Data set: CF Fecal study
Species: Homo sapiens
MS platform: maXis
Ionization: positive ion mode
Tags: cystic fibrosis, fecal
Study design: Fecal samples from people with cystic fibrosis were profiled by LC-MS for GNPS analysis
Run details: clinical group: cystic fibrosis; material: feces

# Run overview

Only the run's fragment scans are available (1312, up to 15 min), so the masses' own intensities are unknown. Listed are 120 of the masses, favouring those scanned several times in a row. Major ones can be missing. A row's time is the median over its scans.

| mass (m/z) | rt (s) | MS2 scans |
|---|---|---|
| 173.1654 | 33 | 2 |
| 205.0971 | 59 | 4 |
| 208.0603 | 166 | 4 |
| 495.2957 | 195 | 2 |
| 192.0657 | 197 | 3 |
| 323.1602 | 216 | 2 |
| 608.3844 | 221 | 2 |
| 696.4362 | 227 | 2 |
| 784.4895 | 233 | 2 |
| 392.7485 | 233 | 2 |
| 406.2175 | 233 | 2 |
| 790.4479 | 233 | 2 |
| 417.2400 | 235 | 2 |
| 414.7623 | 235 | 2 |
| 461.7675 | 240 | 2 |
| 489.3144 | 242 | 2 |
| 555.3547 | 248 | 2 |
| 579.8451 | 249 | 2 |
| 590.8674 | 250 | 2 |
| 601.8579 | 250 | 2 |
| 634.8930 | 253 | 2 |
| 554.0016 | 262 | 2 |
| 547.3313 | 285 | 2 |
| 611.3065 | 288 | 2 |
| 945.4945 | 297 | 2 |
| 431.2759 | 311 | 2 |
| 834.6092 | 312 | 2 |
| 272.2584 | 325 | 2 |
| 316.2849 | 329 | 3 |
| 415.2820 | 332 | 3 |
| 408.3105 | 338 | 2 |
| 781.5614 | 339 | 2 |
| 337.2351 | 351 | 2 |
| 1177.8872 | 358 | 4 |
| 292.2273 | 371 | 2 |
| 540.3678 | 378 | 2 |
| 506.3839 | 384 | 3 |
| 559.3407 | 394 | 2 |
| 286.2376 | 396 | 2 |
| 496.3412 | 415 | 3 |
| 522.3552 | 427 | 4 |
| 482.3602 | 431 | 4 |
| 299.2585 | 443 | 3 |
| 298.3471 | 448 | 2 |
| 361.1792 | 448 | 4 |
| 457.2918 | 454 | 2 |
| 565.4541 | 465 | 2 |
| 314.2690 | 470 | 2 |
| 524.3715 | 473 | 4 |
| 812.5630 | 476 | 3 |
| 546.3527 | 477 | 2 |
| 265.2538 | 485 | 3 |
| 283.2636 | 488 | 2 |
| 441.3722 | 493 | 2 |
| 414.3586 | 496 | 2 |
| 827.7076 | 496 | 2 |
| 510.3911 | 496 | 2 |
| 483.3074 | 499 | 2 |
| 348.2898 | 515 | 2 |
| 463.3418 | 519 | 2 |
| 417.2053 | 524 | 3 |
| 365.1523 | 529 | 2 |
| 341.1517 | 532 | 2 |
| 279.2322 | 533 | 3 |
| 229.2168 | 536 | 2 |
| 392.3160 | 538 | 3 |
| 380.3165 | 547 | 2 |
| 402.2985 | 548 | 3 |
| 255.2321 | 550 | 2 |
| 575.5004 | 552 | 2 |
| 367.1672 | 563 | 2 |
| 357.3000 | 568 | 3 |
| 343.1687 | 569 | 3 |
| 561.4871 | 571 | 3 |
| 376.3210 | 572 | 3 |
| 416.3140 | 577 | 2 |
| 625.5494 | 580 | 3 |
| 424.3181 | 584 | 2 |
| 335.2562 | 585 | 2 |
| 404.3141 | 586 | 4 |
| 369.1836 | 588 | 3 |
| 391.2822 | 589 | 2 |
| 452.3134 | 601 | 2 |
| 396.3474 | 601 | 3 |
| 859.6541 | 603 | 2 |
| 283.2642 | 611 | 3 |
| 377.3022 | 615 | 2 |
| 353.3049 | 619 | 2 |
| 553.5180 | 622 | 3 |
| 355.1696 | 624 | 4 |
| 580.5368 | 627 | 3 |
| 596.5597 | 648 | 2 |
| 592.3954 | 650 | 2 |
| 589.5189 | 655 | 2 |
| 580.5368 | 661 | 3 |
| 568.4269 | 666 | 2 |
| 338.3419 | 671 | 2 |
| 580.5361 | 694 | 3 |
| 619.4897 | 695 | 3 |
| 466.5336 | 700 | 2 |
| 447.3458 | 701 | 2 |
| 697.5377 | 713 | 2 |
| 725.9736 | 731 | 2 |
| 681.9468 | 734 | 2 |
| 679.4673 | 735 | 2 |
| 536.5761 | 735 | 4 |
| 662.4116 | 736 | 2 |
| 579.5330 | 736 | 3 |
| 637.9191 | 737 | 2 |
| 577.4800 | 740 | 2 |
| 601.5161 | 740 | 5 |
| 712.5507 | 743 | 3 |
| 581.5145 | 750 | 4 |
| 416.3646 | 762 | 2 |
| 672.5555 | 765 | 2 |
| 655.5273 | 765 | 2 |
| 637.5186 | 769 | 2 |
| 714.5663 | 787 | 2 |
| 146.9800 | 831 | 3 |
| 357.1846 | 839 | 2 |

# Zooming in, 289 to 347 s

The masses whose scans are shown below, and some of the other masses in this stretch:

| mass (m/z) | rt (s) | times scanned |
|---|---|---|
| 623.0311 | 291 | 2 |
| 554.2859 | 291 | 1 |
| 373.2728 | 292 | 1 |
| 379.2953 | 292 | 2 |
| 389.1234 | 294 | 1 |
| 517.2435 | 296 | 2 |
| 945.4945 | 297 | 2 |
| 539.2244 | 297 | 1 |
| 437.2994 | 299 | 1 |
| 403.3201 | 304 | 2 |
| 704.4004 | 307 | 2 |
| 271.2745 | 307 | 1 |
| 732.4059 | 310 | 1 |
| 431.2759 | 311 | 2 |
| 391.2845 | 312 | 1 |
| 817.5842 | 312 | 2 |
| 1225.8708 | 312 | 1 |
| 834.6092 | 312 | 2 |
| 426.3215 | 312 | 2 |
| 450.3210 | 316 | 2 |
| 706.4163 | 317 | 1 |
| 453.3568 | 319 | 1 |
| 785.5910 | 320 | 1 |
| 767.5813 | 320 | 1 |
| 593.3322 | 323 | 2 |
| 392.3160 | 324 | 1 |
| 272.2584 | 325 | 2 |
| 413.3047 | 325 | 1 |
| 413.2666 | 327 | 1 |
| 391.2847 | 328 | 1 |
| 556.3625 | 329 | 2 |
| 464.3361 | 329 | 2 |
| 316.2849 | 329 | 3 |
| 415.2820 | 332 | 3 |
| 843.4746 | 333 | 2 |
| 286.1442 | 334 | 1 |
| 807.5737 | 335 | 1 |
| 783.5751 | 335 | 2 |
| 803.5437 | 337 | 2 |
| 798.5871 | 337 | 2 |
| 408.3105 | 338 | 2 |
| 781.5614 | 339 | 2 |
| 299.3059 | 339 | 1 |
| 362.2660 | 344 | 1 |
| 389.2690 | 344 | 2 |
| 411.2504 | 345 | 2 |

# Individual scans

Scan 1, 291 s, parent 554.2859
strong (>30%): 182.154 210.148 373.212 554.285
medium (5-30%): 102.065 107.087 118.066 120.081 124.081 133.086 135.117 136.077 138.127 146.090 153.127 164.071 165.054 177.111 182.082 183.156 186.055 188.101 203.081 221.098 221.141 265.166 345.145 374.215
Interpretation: Best ion formula, uncertain: C30H40N3O7+. Confidence 0.70.
Peak assignments: 102.065 C3H8N3O+ | 107.087 C8H11+ | 118.066 C8H8N+ | 120.081 C8H10N+ | 135.117 C10H15+ | 136.077 C8H10NO+ | 138.127 C9H16N+ | 153.127 C10H17O+ | 164.071 C9H10NO2+ | 165.054 C9H9O3+ | 182.082 C9H12NO3+ | 182.154 C11H20NO+ | 186.055 C11H8NO2+ | 203.081 C11H11N2O2+ | 210.148 C12H20NO2+ | 221.098 C16H13O+ | 265.166 C12H25O6+ | 345.145 C18H21N2O5+ | 373.212 C21H29N2O4+ | 554.285 precursor

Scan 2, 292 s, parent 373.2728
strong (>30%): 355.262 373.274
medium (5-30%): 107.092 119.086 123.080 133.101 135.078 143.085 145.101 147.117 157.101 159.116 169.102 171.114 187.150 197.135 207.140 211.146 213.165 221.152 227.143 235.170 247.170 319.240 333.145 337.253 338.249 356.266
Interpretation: Composition C24H37O3+; not identified further. Confidence 1.00. Likely class: Steroids and steroid derivatives.
Peak assignments: 119.086 C9H11+ | 123.080 C8H11O+ | 133.101 C10H13+ | 143.085 C11H11+ | 145.101 C11H13+ | 147.117 C11H15+ | 157.101 C12H13+ | 159.116 C12H15+ | 169.102 C13H13+ | 213.165 C16H21+ | 227.143 C16H19O+ | 235.170 C15H23O2+ | 247.170 C16H23O2+ | 319.240 C24H31+ loss of 3 H2O | 337.253 C24H33O+ loss of 2 H2O | 355.262 C24H35O2+ loss of H2O | 373.274 precursor

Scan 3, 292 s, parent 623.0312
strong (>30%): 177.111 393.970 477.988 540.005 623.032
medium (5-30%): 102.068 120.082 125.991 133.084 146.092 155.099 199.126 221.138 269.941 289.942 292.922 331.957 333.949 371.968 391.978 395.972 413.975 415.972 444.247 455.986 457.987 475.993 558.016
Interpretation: Small ions: 146.092 C5H12N3O2+.

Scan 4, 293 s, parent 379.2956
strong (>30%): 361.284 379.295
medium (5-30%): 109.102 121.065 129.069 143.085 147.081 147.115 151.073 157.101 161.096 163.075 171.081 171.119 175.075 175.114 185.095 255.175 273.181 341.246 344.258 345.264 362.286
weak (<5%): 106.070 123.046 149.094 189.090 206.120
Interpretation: C22H39N2O3+; most likely C22H38N2O3 as [M+H]+. No structure assigned. Confidence 0.76.
Peak assignments: 109.102 C8H13+ | 121.065 C8H9O+ | 129.069 C10H9+ | 143.085 C11H11+ | 147.081 C10H11O+ | 157.101 C12H13+ | 161.096 C11H13O+ | 163.075 C10H11O2+ | 171.081 C12H11O+ | 175.075 C11H11O2+ | 185.095 C13H13O+ | 189.090 C12H13O2+ | 344.258 C22H34NO2+ loss of H2O + NH3 | 361.284 C22H37N2O2+ loss of H2O | 379.295 precursor

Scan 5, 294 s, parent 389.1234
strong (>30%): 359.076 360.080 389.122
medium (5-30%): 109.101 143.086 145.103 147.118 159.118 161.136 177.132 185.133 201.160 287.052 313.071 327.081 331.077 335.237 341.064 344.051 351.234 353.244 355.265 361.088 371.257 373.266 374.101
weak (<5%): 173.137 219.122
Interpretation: C20H21O8+; most likely C20H20O8 as [M+H]+. No structure assigned.

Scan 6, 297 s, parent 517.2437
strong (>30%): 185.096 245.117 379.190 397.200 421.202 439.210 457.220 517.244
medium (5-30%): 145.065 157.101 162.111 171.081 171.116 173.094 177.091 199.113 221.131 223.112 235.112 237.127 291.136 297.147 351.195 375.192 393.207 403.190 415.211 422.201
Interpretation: C28H37O9+; most likely C28H36O9 as [M+H]+. No structure assigned. Confidence 0.92.
Peak assignments: 145.065 C10H9O+ | 157.101 C12H13+ | 171.081 C12H11O+ | 171.116 C13H15+ | 177.091 C11H13O2+ | 185.096 C13H13O+ | 199.113 C14H15O+ | 221.131 C17H17+ | 223.112 C16H15O+ | 235.112 C17H15O+ | 237.127 C17H17O+ | 245.117 C15H17O3+ | 297.147 C19H21O3+ | 351.195 C23H27O3+ | 379.190 C24H27O4+ | 393.207 C25H29O4+ | 397.200 C24H29O5+ | 403.190 C26H27O4+ | 415.211 C24H31O6+ | 421.202 C26H29O5+ | 439.210 C26H31O6+ loss of C2H6O3 | 457.220 C26H33O7+ loss of C2H4O2 | 517.244 precursor

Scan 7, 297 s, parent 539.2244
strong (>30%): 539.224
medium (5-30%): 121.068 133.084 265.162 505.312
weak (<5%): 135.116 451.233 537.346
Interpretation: Elutes with scan 6, and together they fit one molecule, C28H36O9, as [M+H]+ there and [M+Na]+ here. That would make the ion C28H36NaO9+.

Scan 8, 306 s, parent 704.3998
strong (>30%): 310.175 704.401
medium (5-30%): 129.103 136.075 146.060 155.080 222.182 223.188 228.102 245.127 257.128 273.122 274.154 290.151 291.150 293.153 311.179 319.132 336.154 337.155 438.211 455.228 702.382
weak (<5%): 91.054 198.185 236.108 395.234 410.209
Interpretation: Small ions: 129.103 C6H13N2O+, 91.054 C7H7+.

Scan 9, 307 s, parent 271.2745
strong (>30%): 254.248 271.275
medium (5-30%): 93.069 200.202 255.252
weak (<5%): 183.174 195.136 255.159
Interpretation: [M+H]+ of C16H34N2O; a weak lead is putrescine-C12:0, CCCCCCCCCCCC(=O)NCCCCN or something close to it. This scan alone may not settle the call. Confidence 0.60.
Peak assignments: 183.174 C12H23O+ loss of C4H12N2 | 254.248 C16H32NO+ loss of NH3 | 271.275 precursor
Structure candidates for C16H34N2O [M+H]+, most likely first: putrescine-C12:0, CCCCCCCCCCCC(=O)NCCCCN, p=0.11 | 4-amino-N-dodecylbutanamide, CCCCCCCCCCCCNC(=O)CCCN, p=0.07 | other, p=0.82

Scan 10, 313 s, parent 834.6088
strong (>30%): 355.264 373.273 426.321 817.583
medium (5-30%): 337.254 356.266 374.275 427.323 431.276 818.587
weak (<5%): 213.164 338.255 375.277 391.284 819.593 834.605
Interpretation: Composition C48H84NO10+; not identified further. Confidence 0.97. Likely class: Steroids and steroid derivatives.
Peak assignments: 337.254 C24H33O+ | 355.264 C24H35O2+ | 373.273 C24H37O3+ | 391.284 C24H39O4+ | 426.321 C24H44NO5+ | 431.276 C26H39O5+ | 817.583 C48H81O10+ loss of NH3 | 818.587 C48H82O10+• | 834.605 precursor

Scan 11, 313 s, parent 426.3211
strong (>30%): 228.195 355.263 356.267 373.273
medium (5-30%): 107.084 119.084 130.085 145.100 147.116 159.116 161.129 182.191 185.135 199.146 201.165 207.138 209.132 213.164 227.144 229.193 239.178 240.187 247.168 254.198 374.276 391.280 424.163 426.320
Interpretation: Composition C24H44NO5+; not identified further. Confidence 1.00. Likely class: Steroids and steroid derivatives.
Peak assignments: 145.100 C11H13+ | 147.116 C11H15+ | 159.116 C12H15+ | 182.191 C12H24N+ | 207.138 C13H19O2+ | 209.132 C16H17+ | 213.164 C16H21+ | 227.144 C16H19O+ | 228.195 C13H26NO2+ | 355.263 C24H35O2+ | 373.273 C24H37O3+ loss of 2 H2O + NH3 | 426.320 precursor

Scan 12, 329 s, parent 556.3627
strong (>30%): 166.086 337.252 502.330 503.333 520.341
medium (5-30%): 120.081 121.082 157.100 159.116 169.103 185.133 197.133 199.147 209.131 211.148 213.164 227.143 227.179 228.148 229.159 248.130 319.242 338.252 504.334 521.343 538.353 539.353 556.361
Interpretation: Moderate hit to Phe-CA, CC(CCC(=O)NC(Cc1ccccc1)C(=O)O)C1CCC2C3C(O)CC4CC(O)CCC4(C)C3CC(O)C12C; C33H49NO6 as [M+H]+. The formula is firmer than the structure.
Peak assignments: 120.081 C8H10N+ | 157.100 C12H13+ | 166.086 C9H12NO2+ | 185.133 C14H17+ | 199.147 C15H19+ | 209.131 C16H17+ | 211.148 C16H19+ | 213.164 C16H21+ | 227.143 C16H19O+ | 227.179 C17H23+ | 229.159 C16H21O+ | 248.130 C14H18NO3+ | 319.242 C24H31+ | 337.252 C24H33O+ | 502.330 C33H44NO3+ loss of 3 H2O | 520.341 C33H46NO4+ loss of 2 H2O | 556.361 precursor

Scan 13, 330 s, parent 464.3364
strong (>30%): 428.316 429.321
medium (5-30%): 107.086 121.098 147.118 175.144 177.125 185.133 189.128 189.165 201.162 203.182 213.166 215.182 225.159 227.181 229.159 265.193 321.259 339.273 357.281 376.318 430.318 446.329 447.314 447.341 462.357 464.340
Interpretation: C27H46NO5+; most likely C27H45NO5 as [M+H]+. No structure assigned. Confidence 0.75. Likely class: Steroids and steroid derivatives. This scan alone may not settle the call.
Peak assignments: 107.086 C8H11+ | 147.118 C11H15+ | 185.133 C14H17+ | 189.128 C13H17O+ | 229.159 C16H21O+ | 321.259 C24H33+ | 428.316 C27H42NO3+ loss of 2 H2O | 446.329 C27H44NO4+ loss of H2O | 464.340 precursor

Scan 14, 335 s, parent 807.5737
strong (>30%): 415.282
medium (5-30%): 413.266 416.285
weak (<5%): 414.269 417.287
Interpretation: Composition C48H80NaO8+; not identified further. Confidence 1.00. Likely class: Steroids and steroid derivatives.

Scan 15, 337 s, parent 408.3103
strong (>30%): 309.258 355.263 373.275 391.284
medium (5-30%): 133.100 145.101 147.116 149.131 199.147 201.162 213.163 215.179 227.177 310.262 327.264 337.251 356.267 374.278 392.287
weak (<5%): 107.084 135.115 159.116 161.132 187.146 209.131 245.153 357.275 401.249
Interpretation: [M+NH4]+ of C24H38O4; best candidate, uncertain: 12-Ketolithocholic acid, CC(CCC(=O)O)C1CCC2C3CCC4CC(O)CCC4(C)C3CC(=O)C12C. Confidence 0.57. Likely class: Steroids and steroid derivatives.
Peak assignments: 133.100 C10H13+ | 145.101 C11H13+ | 147.116 C11H15+ | 159.116 C12H15+ | 161.132 C12H17+ | 201.162 C15H21+ | 213.163 C16H21+ | 215.179 C16H23+ | 309.258 C23H33+ | 337.251 C24H33O+ | 355.263 C24H35O2+ loss of 2 H2O + NH3 | 373.275 C24H37O3+ loss of H2O + NH3 | 391.284 C24H39O4+ loss of NH3
Structure candidates for C24H38O4 [M+NH4]+, most likely first: 12-Ketolithocholic acid, CC(CCC(=O)O)C1CCC2C3CCC4CC(O)CCC4(C)C3CC(=O)C12C, p=0.57 | 7beta-Hydroxy-12-oxo-5beta-cholan-24-oic Acid, CC(CCC(=O)O)C1CCC2C3C(O)CC4CCCCC4(C)C3CC(=O)C12C, p=0.07 | 3a,7k-chenodeoxy-cholic-acid, CC(CCC(=O)O)C1CCC2C3C(=O)CC4CC(O)CCC4(C)C3CCC12C, p=0.06 | other, p=0.30

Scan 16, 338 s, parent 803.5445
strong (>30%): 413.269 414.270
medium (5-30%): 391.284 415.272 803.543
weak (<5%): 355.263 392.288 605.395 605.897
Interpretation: Elutes with scan 15, and together they fit one molecule, C24H38O4, as [M+NH4]+ there and [2M+Na]+ here. So this ion is probably C48H76NaO8+.

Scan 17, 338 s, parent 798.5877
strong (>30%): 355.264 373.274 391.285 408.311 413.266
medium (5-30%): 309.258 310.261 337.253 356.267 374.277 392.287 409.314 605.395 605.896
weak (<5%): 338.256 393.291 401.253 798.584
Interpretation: Elutes with scan 15, and together they fit one molecule, C24H38O4, as [M+NH4]+ there and [2M+NH4]+ here. The ion is then C48H80NO8+.
Peak assignments: 309.258 C23H33+ | 337.253 C24H33O+ | 355.264 C24H35O2+ | 373.274 C24H37O3+ | 391.285 C24H39O4+ | 401.253 C21H37O7+ | 408.311 C24H42NO4+ | 413.266 C26H37O4+ | 605.395 C34H55NO8+• | 798.584 precursor

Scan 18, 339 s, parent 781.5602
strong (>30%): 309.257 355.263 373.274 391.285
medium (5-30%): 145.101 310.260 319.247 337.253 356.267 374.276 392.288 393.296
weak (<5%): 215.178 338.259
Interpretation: Comes out with scan 15, and the two masses fit one molecule, C24H38O4, as [M+NH4]+ there and [2M+H]+ here. The ion is then C48H77O8+.
Peak assignments: 145.101 C11H13+ | 309.257 C23H33+ | 319.247 C17H35O5+ | 337.253 C24H33O+ | 355.263 C24H35O2+ | 373.274 C24H37O3+ | 391.285 C24H39O4+

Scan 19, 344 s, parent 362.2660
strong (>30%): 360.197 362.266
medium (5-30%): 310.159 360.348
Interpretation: Best ion formula, uncertain: C20H37NNaO3+. This ion alone may not settle the call.

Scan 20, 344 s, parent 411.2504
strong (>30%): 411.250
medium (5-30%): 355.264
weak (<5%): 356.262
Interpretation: Composition C24H36NaO4+; not identified further. This ion alone may not settle the call. Confidence 0.97.

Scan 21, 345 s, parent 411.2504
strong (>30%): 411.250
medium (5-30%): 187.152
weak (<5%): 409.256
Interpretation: Composition C24H36NaO4+; not identified further. This ion alone may not settle the call.

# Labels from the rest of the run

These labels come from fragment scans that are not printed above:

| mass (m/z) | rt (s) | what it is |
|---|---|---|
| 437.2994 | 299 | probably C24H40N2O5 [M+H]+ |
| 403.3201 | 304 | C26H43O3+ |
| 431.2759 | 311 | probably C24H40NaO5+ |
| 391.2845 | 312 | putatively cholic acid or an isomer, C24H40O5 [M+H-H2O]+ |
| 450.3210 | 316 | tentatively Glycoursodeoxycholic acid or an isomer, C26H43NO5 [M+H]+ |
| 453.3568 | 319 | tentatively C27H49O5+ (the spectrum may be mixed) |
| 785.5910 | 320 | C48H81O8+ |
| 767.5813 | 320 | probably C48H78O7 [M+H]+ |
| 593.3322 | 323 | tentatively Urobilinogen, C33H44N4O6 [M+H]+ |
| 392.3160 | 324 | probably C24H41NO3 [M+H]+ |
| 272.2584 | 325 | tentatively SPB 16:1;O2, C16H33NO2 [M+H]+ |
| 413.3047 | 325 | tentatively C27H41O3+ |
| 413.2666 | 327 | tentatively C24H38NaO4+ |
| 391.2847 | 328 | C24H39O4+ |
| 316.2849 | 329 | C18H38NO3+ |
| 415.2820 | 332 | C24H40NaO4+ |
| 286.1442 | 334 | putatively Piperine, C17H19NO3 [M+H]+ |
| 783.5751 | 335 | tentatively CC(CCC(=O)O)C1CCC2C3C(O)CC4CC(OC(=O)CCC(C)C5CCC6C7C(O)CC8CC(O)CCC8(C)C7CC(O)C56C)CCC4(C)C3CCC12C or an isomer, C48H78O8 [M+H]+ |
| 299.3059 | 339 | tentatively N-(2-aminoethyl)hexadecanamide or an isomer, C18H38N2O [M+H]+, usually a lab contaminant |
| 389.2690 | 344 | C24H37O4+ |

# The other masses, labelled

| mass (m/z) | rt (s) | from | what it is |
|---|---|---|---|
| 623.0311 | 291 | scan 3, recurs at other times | unknown (perhaps background, or a peak's tail) |
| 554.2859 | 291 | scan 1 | tentatively C30H40N3O7+ |
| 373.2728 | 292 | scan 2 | C24H37O3+ |
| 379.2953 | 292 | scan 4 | probably C22H38N2O3 [M+H]+ |
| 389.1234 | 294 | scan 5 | probably C20H20O8 [M+H]+ |
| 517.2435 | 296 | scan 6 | probably C28H36O9 [M+H]+ |
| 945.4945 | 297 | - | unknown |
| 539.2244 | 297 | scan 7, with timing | probably [M+Na]+ of the molecule that gives 517.2435 (C28H36O9) |
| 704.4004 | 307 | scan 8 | unknown |
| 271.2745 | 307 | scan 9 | tentatively putrescine-C12:0 or an isomer, C16H34N2O [M+H]+ |
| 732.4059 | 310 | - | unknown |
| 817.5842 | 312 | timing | probably [2M+H]+ of the molecule that gives 391.2845 (putatively cholic acid or an isomer) |
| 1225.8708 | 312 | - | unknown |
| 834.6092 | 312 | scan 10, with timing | probably [2M+NH4]+ of the molecule that gives 391.2845 (putatively cholic acid or an isomer) |
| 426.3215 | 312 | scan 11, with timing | probably [M+NH4]+ of the molecule that gives 391.2845 (putatively cholic acid or an isomer) |
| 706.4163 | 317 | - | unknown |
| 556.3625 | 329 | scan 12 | tentatively Phe-CA or an isomer, C33H49NO6 [M+H]+ |
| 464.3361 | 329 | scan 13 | probably C27H45NO5 [M+H]+ |
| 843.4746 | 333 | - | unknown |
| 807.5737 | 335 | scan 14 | C48H80NaO8+ |
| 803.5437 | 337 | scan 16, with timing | probably [2M+Na]+ of the molecule that gives 408.3105 (tentatively 12-Ketolithocholic acid) |
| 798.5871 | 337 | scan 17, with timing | probably [2M+NH4]+ of the molecule that gives 408.3105 (tentatively 12-Ketolithocholic acid) |
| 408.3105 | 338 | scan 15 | tentatively 12-Ketolithocholic acid, C24H38O4 [M+NH4]+ |
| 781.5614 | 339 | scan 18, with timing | probably [2M+H]+ of the molecule that gives 408.3105 (tentatively 12-Ketolithocholic acid) |
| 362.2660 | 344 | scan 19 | tentatively C20H37NNaO3+ |
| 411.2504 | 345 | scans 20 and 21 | probably C24H36NaO4+ |

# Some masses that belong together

- At 296 s, 2 masses probably come from one molecule, C28H36O9: 517.2435 [M+H]+ and 539.2244 [M+Na]+.
- At 312 s, 4 masses probably come from one molecule, putatively cholic acid or an isomer (C24H40O5): 391.2845 [M+H-H2O]+, 426.3215 [M+NH4]+, 817.5842 [2M+H]+ and 834.6092 [2M+NH4]+.
- At 338 s, 4 masses probably come from one molecule, tentatively 12-Ketolithocholic acid (C24H38O4): 408.3105 [M+NH4]+, 781.5614 [2M+H]+, 803.5437 [2M+Na]+ and 798.5871 [2M+NH4]+.